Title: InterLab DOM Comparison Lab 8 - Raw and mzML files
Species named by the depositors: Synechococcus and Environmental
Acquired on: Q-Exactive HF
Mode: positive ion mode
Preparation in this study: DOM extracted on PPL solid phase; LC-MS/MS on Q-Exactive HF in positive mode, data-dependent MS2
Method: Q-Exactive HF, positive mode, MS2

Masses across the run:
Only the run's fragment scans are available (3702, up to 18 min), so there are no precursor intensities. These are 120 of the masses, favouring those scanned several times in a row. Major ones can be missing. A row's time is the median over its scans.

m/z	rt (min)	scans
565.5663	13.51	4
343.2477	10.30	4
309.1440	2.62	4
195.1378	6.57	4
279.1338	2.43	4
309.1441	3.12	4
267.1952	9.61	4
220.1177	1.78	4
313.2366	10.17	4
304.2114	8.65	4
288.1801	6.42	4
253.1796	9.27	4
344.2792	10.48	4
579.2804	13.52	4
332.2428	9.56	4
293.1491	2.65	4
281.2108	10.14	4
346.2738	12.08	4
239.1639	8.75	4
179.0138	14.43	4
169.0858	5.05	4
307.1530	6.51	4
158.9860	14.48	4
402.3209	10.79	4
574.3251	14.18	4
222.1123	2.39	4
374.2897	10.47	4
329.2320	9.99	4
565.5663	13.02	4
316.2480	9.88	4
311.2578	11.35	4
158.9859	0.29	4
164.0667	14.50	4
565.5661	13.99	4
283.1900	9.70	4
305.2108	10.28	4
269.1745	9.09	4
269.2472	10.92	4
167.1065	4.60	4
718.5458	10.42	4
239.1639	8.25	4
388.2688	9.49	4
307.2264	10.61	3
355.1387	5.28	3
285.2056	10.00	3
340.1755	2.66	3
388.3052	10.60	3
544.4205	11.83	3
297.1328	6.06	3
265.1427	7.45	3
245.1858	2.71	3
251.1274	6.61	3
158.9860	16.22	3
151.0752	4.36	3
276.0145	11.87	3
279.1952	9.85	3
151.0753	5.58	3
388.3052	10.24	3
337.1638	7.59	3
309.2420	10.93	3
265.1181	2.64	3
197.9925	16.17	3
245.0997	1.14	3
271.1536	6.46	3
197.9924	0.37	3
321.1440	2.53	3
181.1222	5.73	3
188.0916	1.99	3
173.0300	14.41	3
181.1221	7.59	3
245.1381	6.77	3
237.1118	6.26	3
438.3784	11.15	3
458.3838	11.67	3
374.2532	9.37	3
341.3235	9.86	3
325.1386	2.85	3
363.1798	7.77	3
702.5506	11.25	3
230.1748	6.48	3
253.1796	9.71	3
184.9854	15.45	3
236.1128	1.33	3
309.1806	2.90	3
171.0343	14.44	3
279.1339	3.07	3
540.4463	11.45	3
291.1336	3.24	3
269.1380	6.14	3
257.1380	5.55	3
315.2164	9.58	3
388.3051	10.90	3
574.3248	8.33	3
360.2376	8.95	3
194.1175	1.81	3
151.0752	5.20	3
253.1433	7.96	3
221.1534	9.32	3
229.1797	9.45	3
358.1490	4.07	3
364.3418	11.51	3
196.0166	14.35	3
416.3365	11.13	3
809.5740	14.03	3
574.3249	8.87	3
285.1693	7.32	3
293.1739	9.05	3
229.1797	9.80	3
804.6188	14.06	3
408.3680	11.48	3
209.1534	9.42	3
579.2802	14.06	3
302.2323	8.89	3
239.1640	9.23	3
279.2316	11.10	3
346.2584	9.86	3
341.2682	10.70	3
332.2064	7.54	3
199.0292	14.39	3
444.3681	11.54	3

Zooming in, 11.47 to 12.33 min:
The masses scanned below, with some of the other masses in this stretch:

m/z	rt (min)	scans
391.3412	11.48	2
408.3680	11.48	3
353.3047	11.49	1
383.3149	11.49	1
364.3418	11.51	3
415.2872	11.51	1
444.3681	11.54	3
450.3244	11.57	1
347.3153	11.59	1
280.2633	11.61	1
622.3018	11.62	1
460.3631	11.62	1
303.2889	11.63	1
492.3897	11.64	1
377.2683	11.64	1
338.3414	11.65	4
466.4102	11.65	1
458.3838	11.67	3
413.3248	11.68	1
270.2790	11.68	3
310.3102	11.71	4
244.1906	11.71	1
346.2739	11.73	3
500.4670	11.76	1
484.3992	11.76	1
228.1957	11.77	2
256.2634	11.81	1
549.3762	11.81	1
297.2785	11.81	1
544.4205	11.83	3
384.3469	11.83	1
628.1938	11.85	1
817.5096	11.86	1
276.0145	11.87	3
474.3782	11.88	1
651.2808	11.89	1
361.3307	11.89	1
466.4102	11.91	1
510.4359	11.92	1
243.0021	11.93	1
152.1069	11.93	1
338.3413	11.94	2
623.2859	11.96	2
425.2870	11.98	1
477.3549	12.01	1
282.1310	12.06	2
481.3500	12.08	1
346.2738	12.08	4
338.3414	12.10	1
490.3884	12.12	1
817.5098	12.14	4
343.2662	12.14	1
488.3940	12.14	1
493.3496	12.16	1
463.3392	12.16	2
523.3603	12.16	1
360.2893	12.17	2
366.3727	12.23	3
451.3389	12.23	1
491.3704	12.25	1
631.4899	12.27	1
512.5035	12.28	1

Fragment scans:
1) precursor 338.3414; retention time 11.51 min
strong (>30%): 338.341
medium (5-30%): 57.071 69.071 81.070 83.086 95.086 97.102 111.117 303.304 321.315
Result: Neutral losses: NH3 to 321.315, H2O + NH3 to 303.304. Likely formula C22H43NO ([M+H]+, ion C22H44NO+). Class: Fatty Acyls.

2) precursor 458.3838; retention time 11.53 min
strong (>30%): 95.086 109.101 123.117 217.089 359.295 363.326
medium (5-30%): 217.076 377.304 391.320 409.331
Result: Likely formula C26H48O5 ([M+NH4]+, ion C26H52NO5+).

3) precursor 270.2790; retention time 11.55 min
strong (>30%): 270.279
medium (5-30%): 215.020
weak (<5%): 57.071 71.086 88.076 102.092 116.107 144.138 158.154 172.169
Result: The ion is C17H36NO+. This scan alone may not settle the call.

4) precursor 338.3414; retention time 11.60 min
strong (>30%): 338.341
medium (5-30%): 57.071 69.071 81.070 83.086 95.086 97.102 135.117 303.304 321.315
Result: Neutral losses: NH3 to 321.315, H2O + NH3 to 303.304. Tentatively the lipid FA 22:1 amide (C22H43NO, [M+H]+).

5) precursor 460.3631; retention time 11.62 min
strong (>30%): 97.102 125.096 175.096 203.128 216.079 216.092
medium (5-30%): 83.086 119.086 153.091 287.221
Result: Assigned ions: 203.128 C10H19O4+, 125.096 C8H13O+. Likely formula C25H46O6 ([M+NH4]+, ion C25H50NO6+).

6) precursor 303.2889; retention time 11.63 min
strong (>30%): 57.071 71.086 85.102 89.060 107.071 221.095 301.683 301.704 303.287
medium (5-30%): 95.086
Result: Best ion formula, uncertain: C18H39O3+. This spectrum alone may not be enough to confirm it.

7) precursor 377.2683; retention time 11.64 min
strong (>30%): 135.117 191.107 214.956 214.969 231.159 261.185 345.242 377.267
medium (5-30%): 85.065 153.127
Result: Neutral losses: CH4O to 345.242. Low-mass fragments fit 135.117 C10H15+, 85.065 C5H9O+. Ranked ion formulas (unconfirmed): C23H37O4+, score 0.78. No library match.

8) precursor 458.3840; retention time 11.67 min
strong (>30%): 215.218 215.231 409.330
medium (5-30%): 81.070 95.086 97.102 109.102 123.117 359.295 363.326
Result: Fragments: 363.326 C24H43O2+, 359.295 C24H39O2+, 123.117 C9H15+, 109.102 C8H13+, 95.086 C7H11+, 81.070 C6H9+. Likely formula C26H48O5 ([M+NH4]+, ion C26H52NO5+).

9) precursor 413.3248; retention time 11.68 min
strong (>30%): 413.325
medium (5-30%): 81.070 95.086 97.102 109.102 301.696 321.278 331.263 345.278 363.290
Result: Low-mass fragments fit 109.102 C8H13+, 97.102 C7H13+, 95.086 C7H11+, 81.070 C6H9+. No confident formula. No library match.

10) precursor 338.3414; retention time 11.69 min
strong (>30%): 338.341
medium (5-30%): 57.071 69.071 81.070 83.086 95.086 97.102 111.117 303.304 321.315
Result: Neutral losses: NH3 to 321.315, H2O + NH3 to 303.304. Likely formula C22H43NO ([M+H]+, ion C22H44NO+).

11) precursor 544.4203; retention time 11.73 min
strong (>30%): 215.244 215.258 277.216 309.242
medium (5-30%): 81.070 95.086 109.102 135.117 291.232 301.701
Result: Best ion formula, uncertain: C30H58NO7+. This scan alone may not settle the call.

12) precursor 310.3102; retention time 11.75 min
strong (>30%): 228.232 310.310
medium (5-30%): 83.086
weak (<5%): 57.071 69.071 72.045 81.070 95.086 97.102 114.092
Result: Tentatively the lipid FA 20:1 amide (C20H39NO, [M+H]+).

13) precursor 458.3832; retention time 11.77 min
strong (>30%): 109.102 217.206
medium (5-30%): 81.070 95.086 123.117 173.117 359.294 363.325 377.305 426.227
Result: Likely formula C26H48O5 ([M+NH4]+, ion C26H52NO5+). This scan alone may not settle the call.

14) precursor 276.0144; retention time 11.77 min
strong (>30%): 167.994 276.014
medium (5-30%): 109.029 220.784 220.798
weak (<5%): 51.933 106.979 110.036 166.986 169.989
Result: Fragments: 167.994 C7H6NS2+, 109.029 C6H5O2+. Best ion formula, uncertain: C13H10NO2S2+.
Candidates for C13H9NO2S2 [M+H]+, with the chance of each: 2-(1,3-benzothiazol-2-ylsulfanyl)benzene-1,4-diol, Oc1ccc(O)c(Sc2nc3ccccc3s2)c1, p=0.25; other, p=0.75

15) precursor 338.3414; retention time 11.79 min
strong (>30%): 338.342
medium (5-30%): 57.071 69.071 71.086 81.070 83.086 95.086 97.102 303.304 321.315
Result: Neutral losses: NH3 to 321.315, H2O + NH3 to 303.304. Fragments: 321.315 C22H41O+, 97.102 C7H13+, 83.086 C6H11+, 69.071 C5H9+. Likely formula C22H43NO ([M+H]+, ion C22H44NO+).

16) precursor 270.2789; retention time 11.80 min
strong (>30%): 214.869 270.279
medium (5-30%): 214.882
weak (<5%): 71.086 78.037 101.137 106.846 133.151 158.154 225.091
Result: Best ion formula, uncertain: C17H36NO+. This scan alone may not settle the call.

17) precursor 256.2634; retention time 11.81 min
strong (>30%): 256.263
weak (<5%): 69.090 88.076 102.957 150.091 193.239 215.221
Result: Best ion formula, uncertain: C16H34NO+. This scan alone may not settle the call.

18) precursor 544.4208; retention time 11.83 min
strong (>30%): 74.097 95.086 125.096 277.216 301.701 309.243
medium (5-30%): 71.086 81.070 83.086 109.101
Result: Best ion formula, uncertain: C30H58NO7+.

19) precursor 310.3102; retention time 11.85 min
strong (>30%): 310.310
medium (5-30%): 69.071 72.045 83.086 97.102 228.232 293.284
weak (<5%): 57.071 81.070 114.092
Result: Neutral losses: NH3 to 293.284. Tentatively the lipid FA 20:1 amide (C20H39NO, [M+H]+).

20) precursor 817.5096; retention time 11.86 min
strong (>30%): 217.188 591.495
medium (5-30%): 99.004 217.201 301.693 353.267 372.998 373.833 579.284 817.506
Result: Tentatively the lipid SQDG 32:0 (C41H78O12S, [M+Na]+). This scan alone may not settle the call.

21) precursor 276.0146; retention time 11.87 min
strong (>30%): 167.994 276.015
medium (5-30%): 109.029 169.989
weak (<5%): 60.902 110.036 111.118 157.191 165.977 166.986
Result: Best ion formula, uncertain: C13H10NO2S2+.
Candidates for C13H9NO2S2 [M+H]+, with the chance of each: 2-(1,3-benzothiazol-2-ylsulfanyl)benzene-1,4-diol, Oc1ccc(O)c(Sc2nc3ccccc3s2)c1, p=0.25; other, p=0.75

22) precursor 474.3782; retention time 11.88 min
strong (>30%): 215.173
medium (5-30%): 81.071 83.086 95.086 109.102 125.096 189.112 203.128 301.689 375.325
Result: The ion is C26H52NO6+. This scan alone may not settle the call. Some main peaks are unassigned, so the spectrum may be mixed.

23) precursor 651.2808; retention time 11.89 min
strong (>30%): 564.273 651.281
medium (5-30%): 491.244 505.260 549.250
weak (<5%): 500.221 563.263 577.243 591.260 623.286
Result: Ranked ion formulas (unconfirmed): C36H43O11+, score 0.18; C37H39N4O7+, score 0.11. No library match.

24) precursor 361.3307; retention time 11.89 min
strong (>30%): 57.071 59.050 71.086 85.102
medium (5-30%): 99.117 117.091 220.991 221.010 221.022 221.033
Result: Tentatively 1-[1-(1-dodecoxypropan-2-yloxy)propan-2-yloxy]propan-2-ol, CCCCCCCCCCCCOCC(C)OCC(C)OCC(C)O or a related isomer (C21H44O4, [M+H]+).

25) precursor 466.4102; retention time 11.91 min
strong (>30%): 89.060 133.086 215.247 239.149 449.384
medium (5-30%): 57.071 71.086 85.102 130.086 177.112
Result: Neutral losses: NH3 to 449.384. The ion is C25H56NO6+.

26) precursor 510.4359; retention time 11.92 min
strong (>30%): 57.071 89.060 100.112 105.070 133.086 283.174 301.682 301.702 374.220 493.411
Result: Neutral losses: NH3 to 493.411. Fragment formulas: 493.411 C27H57O7+, 57.071 C4H9+. Best ion formula, uncertain: C27H60NO7+.

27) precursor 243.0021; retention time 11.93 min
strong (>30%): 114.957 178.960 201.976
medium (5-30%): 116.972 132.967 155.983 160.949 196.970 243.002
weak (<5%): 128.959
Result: Likely inorganic or metal-containing ion.

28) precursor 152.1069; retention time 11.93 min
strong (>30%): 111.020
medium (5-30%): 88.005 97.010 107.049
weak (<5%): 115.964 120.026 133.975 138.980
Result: Best ion formula, uncertain: C9H14NO+. Some main peaks are unassigned, so the spectrum may be mixed.

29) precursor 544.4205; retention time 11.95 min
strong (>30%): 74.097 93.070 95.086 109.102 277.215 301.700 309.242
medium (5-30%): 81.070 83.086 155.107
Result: Peaks explained: 309.242 C19H33O3+, 109.102 C8H13+, 93.070 C7H9+. Best ion formula, uncertain: C30H58NO7+.

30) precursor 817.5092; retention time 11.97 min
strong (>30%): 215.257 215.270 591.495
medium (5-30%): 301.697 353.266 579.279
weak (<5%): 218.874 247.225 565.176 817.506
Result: Tentatively the lipid SQDG 32:0 (C41H78O12S, [M+Na]+). This scan alone may not settle the call.

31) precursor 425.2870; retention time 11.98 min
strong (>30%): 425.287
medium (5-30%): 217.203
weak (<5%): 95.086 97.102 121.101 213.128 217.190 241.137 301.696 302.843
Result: Best ion formula, uncertain: C22H42NaO6+. Another ion of the same compound would help confirm this.

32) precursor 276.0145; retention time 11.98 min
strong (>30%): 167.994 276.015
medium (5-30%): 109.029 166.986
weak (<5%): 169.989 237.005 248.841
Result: Best ion formula, uncertain: C13H10NO2S2+.
Candidates for C13H9NO2S2 [M+H]+, with the chance of each: 2-(1,3-benzothiazol-2-ylsulfanyl)benzene-1,4-diol, Oc1ccc(O)c(Sc2nc3ccccc3s2)c1, p=0.25; other, p=0.75

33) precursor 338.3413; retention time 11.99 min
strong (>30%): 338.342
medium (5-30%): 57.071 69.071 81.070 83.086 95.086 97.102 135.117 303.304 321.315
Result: Neutral losses: NH3 to 321.315, H2O + NH3 to 303.304. Fragment formulas: 321.315 C22H41O+, 303.304 C22H39+, 97.102 C7H13+, 95.086 C7H11+, 83.086 C6H11+, 69.071 C5H9+. Likely formula C22H43NO ([M+H]+, ion C22H44NO+).

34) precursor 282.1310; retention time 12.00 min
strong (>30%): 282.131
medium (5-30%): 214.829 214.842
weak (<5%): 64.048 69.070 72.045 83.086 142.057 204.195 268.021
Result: Low-mass fragments fit 83.086 C6H11+, 72.045 C3H6NO+. No confident formula. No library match.

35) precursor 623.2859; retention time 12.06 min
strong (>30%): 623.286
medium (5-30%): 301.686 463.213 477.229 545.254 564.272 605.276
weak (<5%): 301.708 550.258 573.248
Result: Neutral losses: H2O to 605.276, C6H10O4 to 477.229. Likely formula C36H38N4O6 ([M+H]+, ion C36H39N4O6+).
Candidates for C36H38N4O6 [M+H]+, with the chance of each: CCC1=C(C)C(=O)NC1=Cc1[nH]c(C#CC#Cc2[nH]c(C=C3NC(=O)C(C)=C3CC)c(C)c2CCC(=O)O)c(CCC(=O)O)c1C, p=0.35; C=Cc1c(C)c2cc3nc(c(CC(=O)OC)c4nc(cc5[nH]c(cc1[nH]2)c(C)c5CC)C(C)=C4C(=O)O)C(=CCC(=O)OC)C3C, p=0.03; other, p=0.62

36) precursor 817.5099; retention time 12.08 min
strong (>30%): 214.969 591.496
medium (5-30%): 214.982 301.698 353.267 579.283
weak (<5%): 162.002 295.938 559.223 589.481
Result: Tentatively the lipid SQDG 32:0 (C41H78O12S, [M+Na]+). This scan alone may not settle the call.

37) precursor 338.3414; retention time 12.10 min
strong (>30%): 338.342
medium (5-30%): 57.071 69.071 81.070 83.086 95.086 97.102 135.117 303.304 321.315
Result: Neutral losses: NH3 to 321.315, H2O + NH3 to 303.304. Assigned ions: 321.315 C22H41O+, 303.304 C22H39+, 97.102 C7H13+, 95.086 C7H11+, 83.086 C6H11+, 69.071 C5H9+. Likely formula C22H43NO ([M+H]+, ion C22H44NO+).

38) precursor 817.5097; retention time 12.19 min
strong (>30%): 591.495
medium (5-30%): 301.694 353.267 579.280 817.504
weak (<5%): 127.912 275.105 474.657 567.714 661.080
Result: Tentatively the lipid SQDG 32:0 (C41H78O12S, [M+Na]+).

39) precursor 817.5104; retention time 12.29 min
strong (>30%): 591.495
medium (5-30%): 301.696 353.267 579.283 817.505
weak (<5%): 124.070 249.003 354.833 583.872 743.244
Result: Tentatively the lipid SQDG 32:0 (C41H78O12S, [M+Na]+).

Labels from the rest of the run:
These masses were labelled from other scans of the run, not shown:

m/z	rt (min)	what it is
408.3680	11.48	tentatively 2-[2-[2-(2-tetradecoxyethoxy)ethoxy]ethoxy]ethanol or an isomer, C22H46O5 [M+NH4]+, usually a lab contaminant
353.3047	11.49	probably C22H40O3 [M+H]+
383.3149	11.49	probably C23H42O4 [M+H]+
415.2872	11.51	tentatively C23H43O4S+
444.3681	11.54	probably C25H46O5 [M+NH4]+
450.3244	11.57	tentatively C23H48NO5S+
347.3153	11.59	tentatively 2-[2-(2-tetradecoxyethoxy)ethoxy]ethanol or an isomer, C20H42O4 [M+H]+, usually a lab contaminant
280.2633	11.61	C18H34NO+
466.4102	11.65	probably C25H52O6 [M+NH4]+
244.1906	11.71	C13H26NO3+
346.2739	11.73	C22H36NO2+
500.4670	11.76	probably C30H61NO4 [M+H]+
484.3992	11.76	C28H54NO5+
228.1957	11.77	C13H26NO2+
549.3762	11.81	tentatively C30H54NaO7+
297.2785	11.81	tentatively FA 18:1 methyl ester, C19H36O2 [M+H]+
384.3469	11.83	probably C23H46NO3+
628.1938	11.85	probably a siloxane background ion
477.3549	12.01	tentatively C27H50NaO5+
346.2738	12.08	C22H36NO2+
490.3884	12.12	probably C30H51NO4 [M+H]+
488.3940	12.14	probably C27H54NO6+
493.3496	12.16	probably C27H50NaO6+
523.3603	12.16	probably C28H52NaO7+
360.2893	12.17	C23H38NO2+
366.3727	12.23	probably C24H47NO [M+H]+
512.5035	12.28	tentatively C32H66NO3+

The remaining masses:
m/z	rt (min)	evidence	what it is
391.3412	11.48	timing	probably [M+H]+ of the molecule that gives 408.3680 (C22H46O5), usually a lab contaminant
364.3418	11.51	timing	probably [M+NH4]+ of the molecule that gives 347.3153 (tentatively 2-[2-(2-tetradecoxyethoxy)ethoxy]ethanol or an isomer), usually a lab contaminant
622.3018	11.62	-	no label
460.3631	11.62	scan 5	probably C25H46O6 [M+NH4]+
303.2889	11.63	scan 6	tentatively C18H39O3+
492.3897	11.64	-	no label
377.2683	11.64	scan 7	no label
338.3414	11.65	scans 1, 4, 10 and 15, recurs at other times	tentatively FA 22:1 amide, C22H43NO [M+H]+, usually a lab contaminant (perhaps background, or a peak's tail)
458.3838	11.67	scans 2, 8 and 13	probably C26H48O5 [M+NH4]+
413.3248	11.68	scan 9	no label
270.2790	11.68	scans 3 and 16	probably C17H36NO+
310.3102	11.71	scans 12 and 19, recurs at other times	tentatively FA 20:1 amide, C20H39NO [M+H]+, usually a lab contaminant (perhaps background, or a peak's tail)
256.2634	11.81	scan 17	tentatively C16H34NO+
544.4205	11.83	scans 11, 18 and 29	tentatively C30H58NO7+
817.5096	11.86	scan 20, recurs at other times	tentatively SQDG 32:0, C41H78O12S [M+Na]+ (perhaps background, or a peak's tail)
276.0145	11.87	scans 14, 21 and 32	tentatively C13H10NO2S2+
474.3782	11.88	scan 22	probably C26H52NO6+ (the spectrum may be mixed)
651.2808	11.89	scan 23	no label
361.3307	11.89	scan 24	tentatively 1-[1-(1-dodecoxypropan-2-yloxy)propan-2-yloxy]propan-2-ol or an isomer, C21H44O4 [M+H]+, usually a lab contaminant
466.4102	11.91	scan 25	C25H56NO6+
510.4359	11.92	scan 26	tentatively C27H60NO7+
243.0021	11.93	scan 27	probably an inorganic or metal-containing ion
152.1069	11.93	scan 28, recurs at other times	tentatively C9H14NO+ (the spectrum may be mixed) (perhaps background, or a peak's tail)
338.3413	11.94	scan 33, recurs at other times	probably C22H43NO [M+H]+ (perhaps background, or a peak's tail)
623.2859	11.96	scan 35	probably C36H38N4O6 [M+H]+
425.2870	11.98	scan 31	tentatively C22H42NaO6+
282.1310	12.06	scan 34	no label
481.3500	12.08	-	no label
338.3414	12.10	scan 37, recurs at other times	probably C22H43NO [M+H]+ (perhaps background, or a peak's tail)
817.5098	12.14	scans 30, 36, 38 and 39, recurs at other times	tentatively SQDG 32:0, C41H78O12S [M+Na]+ (perhaps background, or a peak's tail)
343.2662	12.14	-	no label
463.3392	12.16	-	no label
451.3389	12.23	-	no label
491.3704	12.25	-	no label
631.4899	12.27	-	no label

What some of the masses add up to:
- At 11.48 min, 2 masses probably come from one molecule, tentatively 2-[2-[2-(2-tetradecoxyethoxy)ethoxy]ethoxy]ethanol or an isomer (C22H46O5), usually a lab contaminant: 408.3680 [M+NH4]+ and 391.3412 [M+H]+.
- At 11.59 min, 2 masses probably come from one molecule, tentatively 2-[2-(2-tetradecoxyethoxy)ethoxy]ethanol or an isomer (C20H42O4), usually a lab contaminant: 347.3153 [M+H]+ and 364.3418 [M+NH4]+.